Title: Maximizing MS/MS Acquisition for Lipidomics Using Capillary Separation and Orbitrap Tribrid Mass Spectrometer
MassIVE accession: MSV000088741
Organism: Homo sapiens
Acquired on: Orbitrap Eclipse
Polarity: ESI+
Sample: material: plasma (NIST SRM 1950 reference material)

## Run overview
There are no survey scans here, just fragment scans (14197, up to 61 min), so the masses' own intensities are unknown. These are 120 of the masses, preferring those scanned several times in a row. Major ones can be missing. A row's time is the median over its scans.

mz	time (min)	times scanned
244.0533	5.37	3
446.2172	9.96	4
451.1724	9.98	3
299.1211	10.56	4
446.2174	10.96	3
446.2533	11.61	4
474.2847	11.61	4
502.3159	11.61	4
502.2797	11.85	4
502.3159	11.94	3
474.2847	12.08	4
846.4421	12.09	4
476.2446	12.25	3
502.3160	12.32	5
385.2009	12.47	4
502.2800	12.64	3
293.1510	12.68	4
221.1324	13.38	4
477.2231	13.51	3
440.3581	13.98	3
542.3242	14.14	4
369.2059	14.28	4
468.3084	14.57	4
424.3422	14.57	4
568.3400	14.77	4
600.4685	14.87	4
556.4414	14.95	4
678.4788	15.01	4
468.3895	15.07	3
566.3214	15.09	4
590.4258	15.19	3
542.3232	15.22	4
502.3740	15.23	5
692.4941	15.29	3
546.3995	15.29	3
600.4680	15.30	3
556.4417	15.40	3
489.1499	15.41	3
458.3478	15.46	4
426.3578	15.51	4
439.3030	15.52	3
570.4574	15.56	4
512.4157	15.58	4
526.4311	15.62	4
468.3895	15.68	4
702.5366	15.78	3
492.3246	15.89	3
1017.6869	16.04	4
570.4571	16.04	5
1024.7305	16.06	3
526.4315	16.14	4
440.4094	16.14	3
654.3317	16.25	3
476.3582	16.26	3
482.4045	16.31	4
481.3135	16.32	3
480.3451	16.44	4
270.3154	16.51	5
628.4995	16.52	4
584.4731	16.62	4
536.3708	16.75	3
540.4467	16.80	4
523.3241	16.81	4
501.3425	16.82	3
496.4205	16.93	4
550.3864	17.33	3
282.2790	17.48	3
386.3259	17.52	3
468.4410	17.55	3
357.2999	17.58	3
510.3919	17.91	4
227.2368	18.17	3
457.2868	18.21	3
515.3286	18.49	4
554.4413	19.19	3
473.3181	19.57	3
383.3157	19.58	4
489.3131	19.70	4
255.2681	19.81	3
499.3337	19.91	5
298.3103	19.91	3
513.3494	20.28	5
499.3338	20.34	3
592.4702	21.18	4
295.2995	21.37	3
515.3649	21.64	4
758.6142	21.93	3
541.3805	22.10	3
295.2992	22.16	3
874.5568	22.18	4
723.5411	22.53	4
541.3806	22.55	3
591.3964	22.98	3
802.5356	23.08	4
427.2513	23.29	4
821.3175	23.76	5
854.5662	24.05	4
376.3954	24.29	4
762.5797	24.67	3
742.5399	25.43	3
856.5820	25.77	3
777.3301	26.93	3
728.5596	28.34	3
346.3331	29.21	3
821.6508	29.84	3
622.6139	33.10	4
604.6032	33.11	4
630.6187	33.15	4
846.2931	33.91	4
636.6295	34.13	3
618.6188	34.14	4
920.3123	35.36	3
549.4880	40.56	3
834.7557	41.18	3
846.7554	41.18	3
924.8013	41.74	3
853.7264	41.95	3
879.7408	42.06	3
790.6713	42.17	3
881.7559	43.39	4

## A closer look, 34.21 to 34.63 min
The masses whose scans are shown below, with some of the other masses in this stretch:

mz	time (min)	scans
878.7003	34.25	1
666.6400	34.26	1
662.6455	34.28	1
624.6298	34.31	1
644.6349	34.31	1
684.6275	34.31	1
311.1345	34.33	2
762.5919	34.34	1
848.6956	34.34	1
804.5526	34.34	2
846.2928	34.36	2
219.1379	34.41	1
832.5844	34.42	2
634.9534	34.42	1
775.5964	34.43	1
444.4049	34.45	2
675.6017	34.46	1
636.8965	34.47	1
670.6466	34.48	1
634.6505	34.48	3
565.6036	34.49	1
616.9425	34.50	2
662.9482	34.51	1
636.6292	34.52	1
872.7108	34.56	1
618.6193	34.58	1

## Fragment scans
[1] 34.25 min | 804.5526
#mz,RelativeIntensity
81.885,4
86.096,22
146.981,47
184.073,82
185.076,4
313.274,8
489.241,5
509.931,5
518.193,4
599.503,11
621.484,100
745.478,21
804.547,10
Ion formula probably C44H80NNaO8P+. Estimated probability 0.62. Likely class: Glycerophospholipids.
Peaks:
- m/z 804.547 C44H80NNaO8P+ precursor
- m/z 745.478 C41H71NaO8P+ loss of C3H9N
- m/z 599.503 C39H67O4+
- m/z 146.981 C2H5NaO4P+
- m/z 86.096 C5H12N+

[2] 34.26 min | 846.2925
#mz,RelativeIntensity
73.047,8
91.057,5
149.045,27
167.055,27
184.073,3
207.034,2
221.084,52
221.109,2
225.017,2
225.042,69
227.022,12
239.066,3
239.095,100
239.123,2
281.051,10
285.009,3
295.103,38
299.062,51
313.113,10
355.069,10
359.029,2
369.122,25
Likely siloxane background ion. Estimated probability 0.95.

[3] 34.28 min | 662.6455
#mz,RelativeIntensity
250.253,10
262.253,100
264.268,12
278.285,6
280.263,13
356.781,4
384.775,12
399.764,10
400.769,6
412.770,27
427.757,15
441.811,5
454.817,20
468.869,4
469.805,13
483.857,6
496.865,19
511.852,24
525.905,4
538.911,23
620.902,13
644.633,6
Tentatively the lipid Cer 43:2;O2 (C43H83NO3, [M+H]+). Some main peaks are unassigned, so the spectrum may be mixed.

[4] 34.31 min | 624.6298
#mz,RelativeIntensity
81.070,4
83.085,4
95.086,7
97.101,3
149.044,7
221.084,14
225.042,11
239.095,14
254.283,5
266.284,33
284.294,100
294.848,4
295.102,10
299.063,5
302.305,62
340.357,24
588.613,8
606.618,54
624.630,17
Tentative: Cer 40:0;O2 (C40H81NO3, [M+H]+). Compound class: ceramide.
Peaks:
- m/z 624.630 C40H82NO3+ precursor
- m/z 606.618 C40H80NO2+ loss of H2O
- m/z 340.357 C22H46NO+
- m/z 302.305 C18H40NO2+
- m/z 284.294 C18H38NO+
- m/z 266.284 C18H36N+
- m/z 254.283 C17H36N+
- m/z 97.101 C7H13+
- m/z 95.086 C7H11+

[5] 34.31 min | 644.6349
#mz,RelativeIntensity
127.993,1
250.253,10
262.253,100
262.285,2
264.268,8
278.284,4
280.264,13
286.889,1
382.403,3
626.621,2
Elutes with scan 3, and the two masses fit one molecule, C43H83NO3, as [M+H]+ there and [M+H-H2O]+ here. So this ion is probably C43H82NO2+.
Peaks:
- m/z 280.264 C18H34NO+
- m/z 278.284 C19H36N+
- m/z 264.268 C18H34N+
- m/z 262.253 C18H32N+
- m/z 250.253 C17H32N+

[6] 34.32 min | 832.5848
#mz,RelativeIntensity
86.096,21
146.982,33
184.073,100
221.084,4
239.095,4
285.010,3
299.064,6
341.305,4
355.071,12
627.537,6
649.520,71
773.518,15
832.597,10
Ion formula C46H84NNaO8P+; adduct and structure open. Estimated probability 0.93. Likely class: Glycerophospholipids. This scan alone may not settle the call.
Peaks:
- m/z 649.520 C43H69O4+
- m/z 299.064 C11H17NaO6P+
- m/z 146.982 C2H5NaO4P+
- m/z 86.096 C5H12N+

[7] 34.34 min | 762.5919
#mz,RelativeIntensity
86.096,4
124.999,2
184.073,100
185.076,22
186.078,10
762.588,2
Likely the lipid PC 34:1 (C42H82NO8P, [M+H]+). The selected precursor is its M+2 isotope peak. Estimated probability 0.71.

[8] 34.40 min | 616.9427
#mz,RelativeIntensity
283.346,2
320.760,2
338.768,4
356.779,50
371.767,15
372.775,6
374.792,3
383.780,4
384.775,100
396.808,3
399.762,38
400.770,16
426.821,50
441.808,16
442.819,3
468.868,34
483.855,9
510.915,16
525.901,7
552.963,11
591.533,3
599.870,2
Likely inorganic or metal-containing ion. Estimated probability 0.80.

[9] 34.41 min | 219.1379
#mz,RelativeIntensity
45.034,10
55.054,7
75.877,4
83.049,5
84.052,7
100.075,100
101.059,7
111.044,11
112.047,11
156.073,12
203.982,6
Fragments with one fitting formula: 111.044 C6H7O2+, 101.059 C5H9O2+, 55.054 C4H7+, 45.034 C2H5O+.

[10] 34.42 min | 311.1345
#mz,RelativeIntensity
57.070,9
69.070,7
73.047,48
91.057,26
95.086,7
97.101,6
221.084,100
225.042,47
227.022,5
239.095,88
Likely siloxane background ion. Estimated probability 0.95.

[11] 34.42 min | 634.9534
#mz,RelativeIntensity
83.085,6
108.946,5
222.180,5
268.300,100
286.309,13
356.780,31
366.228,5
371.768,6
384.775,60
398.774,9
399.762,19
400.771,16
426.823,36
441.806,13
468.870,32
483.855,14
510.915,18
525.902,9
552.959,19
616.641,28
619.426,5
Likely inorganic or metal-containing ion. Estimated probability 0.80.

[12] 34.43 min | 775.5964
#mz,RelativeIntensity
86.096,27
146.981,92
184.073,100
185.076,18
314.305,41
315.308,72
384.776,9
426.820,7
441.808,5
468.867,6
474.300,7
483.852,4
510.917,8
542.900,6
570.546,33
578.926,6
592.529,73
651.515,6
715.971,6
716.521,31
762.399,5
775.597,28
Tentatively the lipid PC 34:2 (C42H80NO8P, [M+NH4]+). Estimated probability 0.61.
Peaks:
- m/z 775.597 C42H84N2O8P+ precursor
- m/z 716.521 C39H75NO8P+ loss of C3H9N
- m/z 592.529 C37H70NO4+ loss of C5H14NO4P
- m/z 314.305 C19H40NO2+
- m/z 184.073 C5H15NO4P+
- m/z 86.096 C5H12N+

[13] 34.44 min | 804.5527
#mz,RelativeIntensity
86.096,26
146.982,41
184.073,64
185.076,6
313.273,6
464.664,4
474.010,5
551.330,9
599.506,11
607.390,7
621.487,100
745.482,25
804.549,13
Ion formula probably C44H80NNaO8P+. Estimated probability 0.62. Likely class: Glycerophospholipids.
Peaks:
- m/z 804.549 C44H80NNaO8P+ precursor
- m/z 621.487 C41H65O4+
- m/z 599.506 C42H65NO+•
- m/z 313.273 C19H37O3+
- m/z 146.982 C2H5NaO4P+
- m/z 86.096 C5H12N+

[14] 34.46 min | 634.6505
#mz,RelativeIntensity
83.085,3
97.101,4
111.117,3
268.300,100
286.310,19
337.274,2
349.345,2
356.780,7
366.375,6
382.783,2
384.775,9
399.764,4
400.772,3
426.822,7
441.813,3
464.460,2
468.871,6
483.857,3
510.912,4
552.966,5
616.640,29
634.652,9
C42H84NO2+; most likely C42H83NO2 as [M+H]+. No structure assigned. This scan alone may not settle the call. Estimated probability 0.90.
Possible structures for C42H83NO2 [M+H]+ (probability):
- 0.10 N-[(2S,3R)-3-hydroxyoctadecan-2-yl]tetracos-15-enamide, CCCCCCCCC=CCCCCCCCCCCCCCC(=O)NC(C)C(O)CCCCCCCCCCCCCCC
- 0.05 CCCCCCCCC=CCCCCCCCCCCCCCC(=O)NCCCCCCCCCCCCCCCCCCO (in silico)
- 0.85 other
Peaks:
- m/z 634.652 C42H84NO2+ precursor
- m/z 286.310 C18H40NO+
- m/z 268.300 C18H38N+
- m/z 97.101 C7H13+

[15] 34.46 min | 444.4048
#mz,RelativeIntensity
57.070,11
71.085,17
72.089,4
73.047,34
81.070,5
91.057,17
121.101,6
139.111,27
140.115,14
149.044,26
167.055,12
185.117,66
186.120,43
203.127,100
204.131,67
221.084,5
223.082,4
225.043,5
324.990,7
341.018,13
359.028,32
C26H54NO4+; most likely C26H50O4 as [M+NH4]+. No structure assigned. Some main peaks are unassigned, so the spectrum may be mixed.

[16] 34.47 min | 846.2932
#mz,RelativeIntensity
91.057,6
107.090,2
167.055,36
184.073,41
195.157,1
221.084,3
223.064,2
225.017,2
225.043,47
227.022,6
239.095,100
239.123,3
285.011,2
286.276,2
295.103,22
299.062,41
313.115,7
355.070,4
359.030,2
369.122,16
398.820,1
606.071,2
Likely siloxane background ion. Estimated probability 0.95.

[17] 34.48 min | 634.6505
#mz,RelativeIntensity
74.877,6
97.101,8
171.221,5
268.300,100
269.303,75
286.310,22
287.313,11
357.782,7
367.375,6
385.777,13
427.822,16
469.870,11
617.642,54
C42H84NO2+; most likely C42H83NO2 as [M+H]+. No structure assigned.

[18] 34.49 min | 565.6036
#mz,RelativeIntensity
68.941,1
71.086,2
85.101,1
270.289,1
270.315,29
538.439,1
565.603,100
Ion formula probably C37H77N2O+. Estimated probability 0.88. Likely class: Organic carbonic acids and derivatives.
Possible structures for C37H76N2O [M+H]+ (probability):
- 0.43 1,3-dioctadecylurea, CCCCCCCCCCCCCCCCCCNC(=O)NCCCCCCCCCCCCCCCCCC
- 0.04 1,1,3,3-tetra(nonyl)urea, CCCCCCCCCN(CCCCCCCCC)C(=O)N(CCCCCCCCC)CCCCCCCCC
- 0.53 other
Peaks:
- m/z 565.603 C37H77N2O+ precursor
- m/z 270.315 C18H40N+
- m/z 85.101 C6H13+
- m/z 71.086 C5H11+

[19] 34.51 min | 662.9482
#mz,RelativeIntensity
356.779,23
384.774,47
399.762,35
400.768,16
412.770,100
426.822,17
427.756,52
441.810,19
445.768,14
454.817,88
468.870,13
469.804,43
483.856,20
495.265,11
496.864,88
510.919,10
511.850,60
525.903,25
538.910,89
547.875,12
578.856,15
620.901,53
Likely inorganic or metal-containing ion. Estimated probability 0.80.

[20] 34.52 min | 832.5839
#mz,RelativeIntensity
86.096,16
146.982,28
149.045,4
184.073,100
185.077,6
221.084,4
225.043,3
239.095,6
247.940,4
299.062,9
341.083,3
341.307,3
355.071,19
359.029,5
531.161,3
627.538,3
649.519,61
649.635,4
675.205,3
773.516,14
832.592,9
Ion formula C46H84NNaO8P+; adduct and structure open. This scan alone may not settle the call. Estimated probability 0.94.
Peaks:
- m/z 649.519 C43H69O4+
- m/z 146.982 C2H5NaO4P+
- m/z 86.096 C5H12N+

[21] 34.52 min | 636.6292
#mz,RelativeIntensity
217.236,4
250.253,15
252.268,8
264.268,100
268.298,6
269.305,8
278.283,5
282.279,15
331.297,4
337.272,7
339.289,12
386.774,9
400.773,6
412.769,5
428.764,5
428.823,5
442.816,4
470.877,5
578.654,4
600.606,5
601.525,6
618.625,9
Cer 18:1;O2/23:0, C41H81NO3, [M+H]+; ceramide by its class-specific fragments.
Peaks:
- m/z 600.606 C41H78NO+ loss of 2 H2O
- m/z 339.289 C21H39O3+
- m/z 337.272 C21H37O3+
- m/z 278.283 C19H36N+
- m/z 268.298 C18H38N+
- m/z 264.268 C18H34N+
- m/z 252.268 C17H34N+
- m/z 250.253 C17H32N+

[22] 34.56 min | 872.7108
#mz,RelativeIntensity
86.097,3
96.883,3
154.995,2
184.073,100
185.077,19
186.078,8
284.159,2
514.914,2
PC 42:1, C50H98NO8P, [M+H]+; phosphatidylcholine by its class-specific fragments.
Peaks:
- m/z 184.073 C5H15NO4P+

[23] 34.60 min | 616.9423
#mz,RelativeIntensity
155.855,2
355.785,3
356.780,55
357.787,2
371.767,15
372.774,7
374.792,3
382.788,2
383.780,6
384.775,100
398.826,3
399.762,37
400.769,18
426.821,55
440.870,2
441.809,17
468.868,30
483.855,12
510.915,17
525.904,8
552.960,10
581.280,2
Likely inorganic or metal-containing ion. Estimated probability 0.80.

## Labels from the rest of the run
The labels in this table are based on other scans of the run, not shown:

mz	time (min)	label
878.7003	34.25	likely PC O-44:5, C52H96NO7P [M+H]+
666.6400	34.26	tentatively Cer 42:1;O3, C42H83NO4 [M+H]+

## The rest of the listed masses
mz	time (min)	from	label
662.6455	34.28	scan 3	tentatively Cer 43:2;O2, C43H83NO3 [M+H]+ (the spectrum may be mixed)
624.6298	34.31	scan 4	tentatively Cer 40:0;O2 or an isomer, C40H81NO3 [M+H]+
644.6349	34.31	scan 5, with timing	probably [M+H-H2O]+ of the molecule that gives 662.6455 (tentatively Cer 43:2;O2)
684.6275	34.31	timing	probably [M+Na]+ of the molecule that gives 662.6455 (tentatively Cer 43:2;O2)
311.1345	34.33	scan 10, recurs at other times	probably a siloxane background ion (perhaps background, or a peak's tail)
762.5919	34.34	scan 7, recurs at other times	perhaps an isotope peak of C42H83NO8P+ (perhaps background, or a peak's tail)
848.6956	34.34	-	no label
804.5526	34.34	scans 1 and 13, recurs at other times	tentatively C44H80NNaO8P+ (perhaps background, or a peak's tail)
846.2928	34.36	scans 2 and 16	probably a siloxane background ion
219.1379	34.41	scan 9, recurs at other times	no label (perhaps background, or a peak's tail)
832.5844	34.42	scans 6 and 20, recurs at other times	probably C46H84NNaO8P+ (perhaps background, or a peak's tail)
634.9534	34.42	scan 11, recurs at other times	probably an inorganic or metal-containing ion (perhaps background, or a peak's tail)
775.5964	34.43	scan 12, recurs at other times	tentatively PC 34:2, C42H80NO8P [M+NH4]+ (perhaps background, or a peak's tail)
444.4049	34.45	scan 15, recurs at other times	probably C26H50O4 [M+NH4]+ (the spectrum may be mixed) (perhaps background, or a peak's tail)
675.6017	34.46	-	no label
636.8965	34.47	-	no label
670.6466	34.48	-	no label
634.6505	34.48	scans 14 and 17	probably C42H83NO2 [M+H]+
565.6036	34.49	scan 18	tentatively C37H77N2O+
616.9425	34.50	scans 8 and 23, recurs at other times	probably an inorganic or metal-containing ion (perhaps background, or a peak's tail)
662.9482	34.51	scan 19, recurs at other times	probably an inorganic or metal-containing ion (perhaps background, or a peak's tail)
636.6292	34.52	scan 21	Cer 18:1;O2/23:0, C41H81NO3 [M+H]+
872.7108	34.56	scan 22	PC 42:1, C50H98NO8P [M+H]+
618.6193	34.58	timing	probably [M+H-H2O]+ of the molecule that gives 636.6292 (Cer 18:1;O2/23:0)

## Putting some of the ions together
- At 34.28 min, 3 masses probably come from one molecule, tentatively Cer 43:2;O2 (C43H83NO3): 662.6455 [M+H]+, 684.6275 [M+Na]+ and 644.6349 [M+H-H2O]+.
- At 34.52 min, 2 masses probably come from one molecule, Cer 18:1;O2/23:0 (C41H81NO3): 636.6292 [M+H]+ and 618.6193 [M+H-H2O]+.